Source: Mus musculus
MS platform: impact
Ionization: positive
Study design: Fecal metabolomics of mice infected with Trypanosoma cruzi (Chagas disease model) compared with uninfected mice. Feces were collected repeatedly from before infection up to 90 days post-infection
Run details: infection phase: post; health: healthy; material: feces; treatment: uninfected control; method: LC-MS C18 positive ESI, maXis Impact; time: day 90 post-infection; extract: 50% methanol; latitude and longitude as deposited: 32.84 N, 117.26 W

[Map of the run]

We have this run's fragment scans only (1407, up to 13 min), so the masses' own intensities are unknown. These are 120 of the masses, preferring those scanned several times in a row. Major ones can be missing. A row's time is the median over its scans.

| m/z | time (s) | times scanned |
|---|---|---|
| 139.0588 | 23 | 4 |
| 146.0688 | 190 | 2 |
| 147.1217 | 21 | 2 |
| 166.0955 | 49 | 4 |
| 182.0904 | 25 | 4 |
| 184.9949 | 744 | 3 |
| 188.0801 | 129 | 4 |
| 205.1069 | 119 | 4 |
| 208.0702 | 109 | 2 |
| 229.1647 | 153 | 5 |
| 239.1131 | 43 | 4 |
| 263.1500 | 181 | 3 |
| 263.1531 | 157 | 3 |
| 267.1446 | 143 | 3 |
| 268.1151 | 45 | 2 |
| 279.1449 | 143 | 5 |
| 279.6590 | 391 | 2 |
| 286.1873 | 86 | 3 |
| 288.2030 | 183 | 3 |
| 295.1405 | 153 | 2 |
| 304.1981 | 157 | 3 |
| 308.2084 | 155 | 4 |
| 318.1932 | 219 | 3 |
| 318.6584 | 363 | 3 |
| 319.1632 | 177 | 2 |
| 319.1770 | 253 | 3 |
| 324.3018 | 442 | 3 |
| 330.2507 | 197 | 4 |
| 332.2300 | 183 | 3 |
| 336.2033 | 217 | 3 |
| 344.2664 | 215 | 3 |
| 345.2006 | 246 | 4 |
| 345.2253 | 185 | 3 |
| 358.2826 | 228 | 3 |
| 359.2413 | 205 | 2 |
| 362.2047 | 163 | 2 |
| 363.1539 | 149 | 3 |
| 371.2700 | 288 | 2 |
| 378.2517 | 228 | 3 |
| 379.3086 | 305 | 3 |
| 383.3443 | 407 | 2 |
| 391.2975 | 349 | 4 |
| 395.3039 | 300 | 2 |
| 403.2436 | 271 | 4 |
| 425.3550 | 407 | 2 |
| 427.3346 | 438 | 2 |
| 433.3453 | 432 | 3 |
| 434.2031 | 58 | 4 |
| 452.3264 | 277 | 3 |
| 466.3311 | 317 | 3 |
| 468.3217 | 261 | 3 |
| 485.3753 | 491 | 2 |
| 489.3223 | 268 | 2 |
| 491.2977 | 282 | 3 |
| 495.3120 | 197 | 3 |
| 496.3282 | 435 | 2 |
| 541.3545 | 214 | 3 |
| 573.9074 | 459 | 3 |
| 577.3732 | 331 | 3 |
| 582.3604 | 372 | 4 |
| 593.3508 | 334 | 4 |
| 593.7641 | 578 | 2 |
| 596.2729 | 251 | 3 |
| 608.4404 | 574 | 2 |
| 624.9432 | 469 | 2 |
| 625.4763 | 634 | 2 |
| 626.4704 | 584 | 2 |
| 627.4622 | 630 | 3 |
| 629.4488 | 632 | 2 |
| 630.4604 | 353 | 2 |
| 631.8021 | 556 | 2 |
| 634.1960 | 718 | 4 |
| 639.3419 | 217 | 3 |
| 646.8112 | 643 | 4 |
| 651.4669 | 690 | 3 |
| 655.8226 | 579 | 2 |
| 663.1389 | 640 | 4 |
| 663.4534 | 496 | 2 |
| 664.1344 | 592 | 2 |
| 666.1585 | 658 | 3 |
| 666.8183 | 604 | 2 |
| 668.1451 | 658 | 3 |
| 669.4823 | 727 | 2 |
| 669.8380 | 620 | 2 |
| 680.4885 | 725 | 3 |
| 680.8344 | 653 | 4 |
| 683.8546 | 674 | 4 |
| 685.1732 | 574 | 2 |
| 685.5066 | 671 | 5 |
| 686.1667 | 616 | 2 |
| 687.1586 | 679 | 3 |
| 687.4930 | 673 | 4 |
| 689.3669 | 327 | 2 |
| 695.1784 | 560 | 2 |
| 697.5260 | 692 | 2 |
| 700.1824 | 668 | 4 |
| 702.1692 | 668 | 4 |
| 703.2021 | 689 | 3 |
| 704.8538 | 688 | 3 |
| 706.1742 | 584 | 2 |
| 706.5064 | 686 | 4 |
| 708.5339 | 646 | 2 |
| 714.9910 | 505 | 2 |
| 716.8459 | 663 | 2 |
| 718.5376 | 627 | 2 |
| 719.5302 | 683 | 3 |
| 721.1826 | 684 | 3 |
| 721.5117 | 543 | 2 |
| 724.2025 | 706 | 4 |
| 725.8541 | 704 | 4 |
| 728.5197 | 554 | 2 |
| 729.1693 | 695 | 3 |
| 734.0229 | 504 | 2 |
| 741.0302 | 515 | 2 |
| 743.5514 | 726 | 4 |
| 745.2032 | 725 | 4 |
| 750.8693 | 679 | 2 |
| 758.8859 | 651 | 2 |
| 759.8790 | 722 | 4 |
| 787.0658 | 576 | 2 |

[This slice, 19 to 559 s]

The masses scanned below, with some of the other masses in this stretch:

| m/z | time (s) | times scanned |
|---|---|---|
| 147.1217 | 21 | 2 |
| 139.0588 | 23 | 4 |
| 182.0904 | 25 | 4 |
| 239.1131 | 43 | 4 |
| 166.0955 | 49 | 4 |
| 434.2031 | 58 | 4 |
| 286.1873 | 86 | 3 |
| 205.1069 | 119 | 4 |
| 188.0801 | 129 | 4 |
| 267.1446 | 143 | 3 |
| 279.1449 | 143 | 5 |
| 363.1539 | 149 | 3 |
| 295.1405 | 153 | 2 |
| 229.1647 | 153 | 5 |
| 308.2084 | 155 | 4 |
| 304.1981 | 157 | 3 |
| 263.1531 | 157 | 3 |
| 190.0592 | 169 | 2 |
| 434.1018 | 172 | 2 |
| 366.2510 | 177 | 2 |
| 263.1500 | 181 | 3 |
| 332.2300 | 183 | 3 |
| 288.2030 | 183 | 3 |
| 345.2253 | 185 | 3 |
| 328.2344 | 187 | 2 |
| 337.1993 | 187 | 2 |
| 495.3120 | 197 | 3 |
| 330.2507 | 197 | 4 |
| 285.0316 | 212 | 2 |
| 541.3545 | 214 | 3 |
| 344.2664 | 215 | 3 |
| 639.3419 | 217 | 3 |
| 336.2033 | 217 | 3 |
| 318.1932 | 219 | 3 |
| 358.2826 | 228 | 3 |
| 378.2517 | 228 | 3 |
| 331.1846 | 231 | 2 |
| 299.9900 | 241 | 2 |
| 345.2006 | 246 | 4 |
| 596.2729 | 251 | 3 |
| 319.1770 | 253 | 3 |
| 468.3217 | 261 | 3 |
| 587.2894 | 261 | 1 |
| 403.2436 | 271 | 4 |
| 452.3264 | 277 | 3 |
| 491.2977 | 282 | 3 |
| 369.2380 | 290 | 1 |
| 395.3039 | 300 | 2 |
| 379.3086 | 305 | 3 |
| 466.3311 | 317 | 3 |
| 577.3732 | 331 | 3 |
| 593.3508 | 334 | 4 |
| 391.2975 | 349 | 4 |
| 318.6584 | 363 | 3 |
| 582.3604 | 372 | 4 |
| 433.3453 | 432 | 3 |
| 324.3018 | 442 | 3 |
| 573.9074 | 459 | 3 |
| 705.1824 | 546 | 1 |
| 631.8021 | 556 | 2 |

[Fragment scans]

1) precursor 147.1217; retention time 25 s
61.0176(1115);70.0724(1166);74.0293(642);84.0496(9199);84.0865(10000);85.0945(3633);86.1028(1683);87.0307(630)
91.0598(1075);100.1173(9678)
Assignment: Neutral losses: C4H8 to 91.0598.

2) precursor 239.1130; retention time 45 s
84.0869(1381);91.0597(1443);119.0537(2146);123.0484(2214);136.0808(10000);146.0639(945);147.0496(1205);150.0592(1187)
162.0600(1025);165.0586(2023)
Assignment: Tentative composition C10H15N4O3+. The call may need more than this one scan. Some main peaks are unassigned, so the spectrum may be mixed.

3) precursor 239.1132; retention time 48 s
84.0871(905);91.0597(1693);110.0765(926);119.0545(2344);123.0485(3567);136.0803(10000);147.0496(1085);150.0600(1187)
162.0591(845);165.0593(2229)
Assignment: Tentative composition C10H15N4O3+. The call may need more than this one scan. Some main peaks are unassigned, so the spectrum may be mixed.

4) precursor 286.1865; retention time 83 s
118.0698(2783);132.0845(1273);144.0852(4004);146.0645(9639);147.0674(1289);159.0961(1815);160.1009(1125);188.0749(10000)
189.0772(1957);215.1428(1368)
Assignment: Formula candidates: C15H28NO2S+, score 0.48.

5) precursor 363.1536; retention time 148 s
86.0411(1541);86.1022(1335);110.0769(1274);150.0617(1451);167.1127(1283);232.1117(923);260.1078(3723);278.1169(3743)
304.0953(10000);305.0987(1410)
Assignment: Not annotated.

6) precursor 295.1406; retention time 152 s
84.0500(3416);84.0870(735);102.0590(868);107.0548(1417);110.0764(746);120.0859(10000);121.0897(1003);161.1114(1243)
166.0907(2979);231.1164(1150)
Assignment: Tentative composition C12H23O8+. The call may need more than this one scan. Some main peaks are unassigned, so the spectrum may be mixed.

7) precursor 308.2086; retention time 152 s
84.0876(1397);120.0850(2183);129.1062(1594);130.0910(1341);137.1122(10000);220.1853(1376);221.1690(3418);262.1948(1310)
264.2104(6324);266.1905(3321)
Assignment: No confident match or formula.

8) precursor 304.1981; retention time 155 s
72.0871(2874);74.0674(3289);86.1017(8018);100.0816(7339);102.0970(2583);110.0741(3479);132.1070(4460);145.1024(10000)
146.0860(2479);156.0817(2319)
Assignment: Not annotated.

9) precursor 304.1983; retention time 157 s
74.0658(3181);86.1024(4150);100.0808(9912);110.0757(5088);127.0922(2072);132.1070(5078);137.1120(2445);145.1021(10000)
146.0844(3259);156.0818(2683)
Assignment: Unknown.

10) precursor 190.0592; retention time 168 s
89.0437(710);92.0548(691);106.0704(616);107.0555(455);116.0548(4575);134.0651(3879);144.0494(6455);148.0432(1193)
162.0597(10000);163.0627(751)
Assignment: Probably not a sample metabolite as such: aluminium adduct ion, AlC10H11O2+. (p = 0.58)

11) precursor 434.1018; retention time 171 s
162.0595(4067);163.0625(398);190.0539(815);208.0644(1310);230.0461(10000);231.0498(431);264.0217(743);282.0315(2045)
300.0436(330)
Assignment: Formula candidates: C20H21NO8P+, score 0.12.

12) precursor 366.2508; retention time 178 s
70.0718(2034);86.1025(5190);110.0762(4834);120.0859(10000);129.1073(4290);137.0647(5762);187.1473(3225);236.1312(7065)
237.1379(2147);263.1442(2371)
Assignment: Unknown.

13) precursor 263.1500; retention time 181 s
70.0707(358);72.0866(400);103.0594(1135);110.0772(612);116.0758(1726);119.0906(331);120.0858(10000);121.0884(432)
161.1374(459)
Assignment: Tentative composition C12H23O6+. The call may need more than this one scan. Some main peaks are unassigned, so the spectrum may be mixed.

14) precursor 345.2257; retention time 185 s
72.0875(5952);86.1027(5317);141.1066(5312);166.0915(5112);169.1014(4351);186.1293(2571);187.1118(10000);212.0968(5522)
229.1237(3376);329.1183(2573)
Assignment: No annotation.

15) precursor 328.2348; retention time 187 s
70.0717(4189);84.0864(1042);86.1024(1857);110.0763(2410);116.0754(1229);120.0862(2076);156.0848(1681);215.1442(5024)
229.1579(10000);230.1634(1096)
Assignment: Tentative composition C14H34NO7+. The call may need more than this one scan. Some main peaks are unassigned, so the spectrum may be mixed.

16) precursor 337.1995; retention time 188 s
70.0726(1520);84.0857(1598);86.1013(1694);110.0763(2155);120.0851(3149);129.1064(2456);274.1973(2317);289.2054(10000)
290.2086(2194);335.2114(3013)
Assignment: Probably not a sample metabolite as such: calcium adduct ion, CaC14H35NO3S+. (p = 0.59)

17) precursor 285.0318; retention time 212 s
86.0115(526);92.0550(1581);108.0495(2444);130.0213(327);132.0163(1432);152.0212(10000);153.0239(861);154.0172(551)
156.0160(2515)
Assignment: Formula candidates: C7H14N2O6PS+, score 0.11.

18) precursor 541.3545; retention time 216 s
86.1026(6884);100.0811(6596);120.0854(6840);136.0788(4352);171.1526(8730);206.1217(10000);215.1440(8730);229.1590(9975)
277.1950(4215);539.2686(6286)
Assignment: No confident match or formula.

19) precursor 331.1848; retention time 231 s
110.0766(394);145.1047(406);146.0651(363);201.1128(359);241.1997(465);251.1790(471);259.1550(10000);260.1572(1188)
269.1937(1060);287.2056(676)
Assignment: Formula candidates: C19H27N2OS+, score 0.15.

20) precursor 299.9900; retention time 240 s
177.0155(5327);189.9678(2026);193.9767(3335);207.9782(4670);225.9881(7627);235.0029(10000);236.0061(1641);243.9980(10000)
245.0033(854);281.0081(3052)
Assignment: Likely metal adduct ion. (p = 0.70)

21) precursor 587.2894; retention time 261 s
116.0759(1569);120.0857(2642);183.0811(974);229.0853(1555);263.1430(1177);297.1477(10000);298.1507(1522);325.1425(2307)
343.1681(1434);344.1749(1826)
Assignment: Likely formula C33H38N4O6 ([M+H]+, ion C33H39N4O6+). (p = 0.82). Class: Tetrapyrroles and derivatives. This scan alone may not settle the call.
Possible structures for C33H38N4O6 [M+H]+ (probability): C=CC1=C(C)C(Cc2[nH]c(C=C3N=C(CC4NC(=O)C(C)=C4C=C)C(C)=C3CCC(=O)O)c(CCC(=O)O)c2C)NC1=O (in silico): 0.11; something else: 0.89
Peak formulas, by exact mass: m/z 183.0811 C13H11O+; m/z 343.1681 C19H23N2O4+

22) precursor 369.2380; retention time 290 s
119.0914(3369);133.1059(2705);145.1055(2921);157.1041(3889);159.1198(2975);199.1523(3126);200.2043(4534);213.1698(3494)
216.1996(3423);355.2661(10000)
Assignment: No annotation.

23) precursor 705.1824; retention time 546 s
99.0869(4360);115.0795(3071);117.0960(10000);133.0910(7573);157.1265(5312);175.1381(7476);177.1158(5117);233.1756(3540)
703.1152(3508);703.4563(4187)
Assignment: Unassigned.

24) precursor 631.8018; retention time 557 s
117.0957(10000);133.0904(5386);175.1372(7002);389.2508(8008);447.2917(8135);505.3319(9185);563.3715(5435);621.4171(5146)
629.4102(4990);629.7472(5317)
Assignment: No confident match or formula.

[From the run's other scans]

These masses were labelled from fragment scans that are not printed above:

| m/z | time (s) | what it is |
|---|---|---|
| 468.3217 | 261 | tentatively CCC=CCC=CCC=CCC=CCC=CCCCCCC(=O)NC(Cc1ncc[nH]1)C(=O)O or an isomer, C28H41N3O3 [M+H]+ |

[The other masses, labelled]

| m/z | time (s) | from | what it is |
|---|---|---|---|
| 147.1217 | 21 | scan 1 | unknown |
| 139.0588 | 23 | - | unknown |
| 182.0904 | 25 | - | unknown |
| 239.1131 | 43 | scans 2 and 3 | tentatively C10H15N4O3+ (the spectrum may be mixed) |
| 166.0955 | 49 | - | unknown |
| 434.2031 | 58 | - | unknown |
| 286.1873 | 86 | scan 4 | unknown |
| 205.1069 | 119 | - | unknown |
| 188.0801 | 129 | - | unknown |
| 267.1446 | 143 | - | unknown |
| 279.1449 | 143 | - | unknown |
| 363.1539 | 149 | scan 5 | unknown |
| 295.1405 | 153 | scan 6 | tentatively C12H23O8+ (the spectrum may be mixed) |
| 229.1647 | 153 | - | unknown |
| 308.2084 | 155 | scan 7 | unknown |
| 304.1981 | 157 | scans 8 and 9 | unknown |
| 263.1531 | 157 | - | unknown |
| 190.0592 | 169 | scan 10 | probably an aluminium adduct ion |
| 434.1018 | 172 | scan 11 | unknown |
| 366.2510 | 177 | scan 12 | unknown |
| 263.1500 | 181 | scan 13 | tentatively C12H23O6+ (the spectrum may be mixed) |
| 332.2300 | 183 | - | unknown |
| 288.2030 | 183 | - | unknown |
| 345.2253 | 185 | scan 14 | unknown |
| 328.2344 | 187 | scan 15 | tentatively C14H34NO7+ (the spectrum may be mixed) |
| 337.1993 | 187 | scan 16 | probably a calcium adduct ion |
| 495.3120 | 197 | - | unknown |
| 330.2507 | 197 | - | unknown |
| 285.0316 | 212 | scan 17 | unknown |
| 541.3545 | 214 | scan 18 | unknown |
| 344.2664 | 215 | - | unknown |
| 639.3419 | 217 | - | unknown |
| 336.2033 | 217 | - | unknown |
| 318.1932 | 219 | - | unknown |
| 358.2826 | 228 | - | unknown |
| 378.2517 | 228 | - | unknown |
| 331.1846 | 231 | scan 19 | unknown |
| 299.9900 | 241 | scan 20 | probably a metal adduct ion |
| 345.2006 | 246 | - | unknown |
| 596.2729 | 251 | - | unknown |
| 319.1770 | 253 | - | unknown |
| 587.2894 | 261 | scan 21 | probably C33H38N4O6 [M+H]+ |
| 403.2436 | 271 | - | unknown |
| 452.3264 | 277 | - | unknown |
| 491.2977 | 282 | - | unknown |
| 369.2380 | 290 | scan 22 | unknown |
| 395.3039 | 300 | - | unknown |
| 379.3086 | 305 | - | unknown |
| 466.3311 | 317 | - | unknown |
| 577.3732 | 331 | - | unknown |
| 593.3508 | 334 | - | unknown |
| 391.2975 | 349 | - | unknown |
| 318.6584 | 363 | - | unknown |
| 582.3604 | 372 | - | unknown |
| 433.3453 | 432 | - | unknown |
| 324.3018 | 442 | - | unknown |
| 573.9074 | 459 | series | probably a PEG-type polymer or detergent, one of a series 44.026 Da apart in neutral mass |
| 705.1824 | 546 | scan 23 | unknown |
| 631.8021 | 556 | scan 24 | unknown |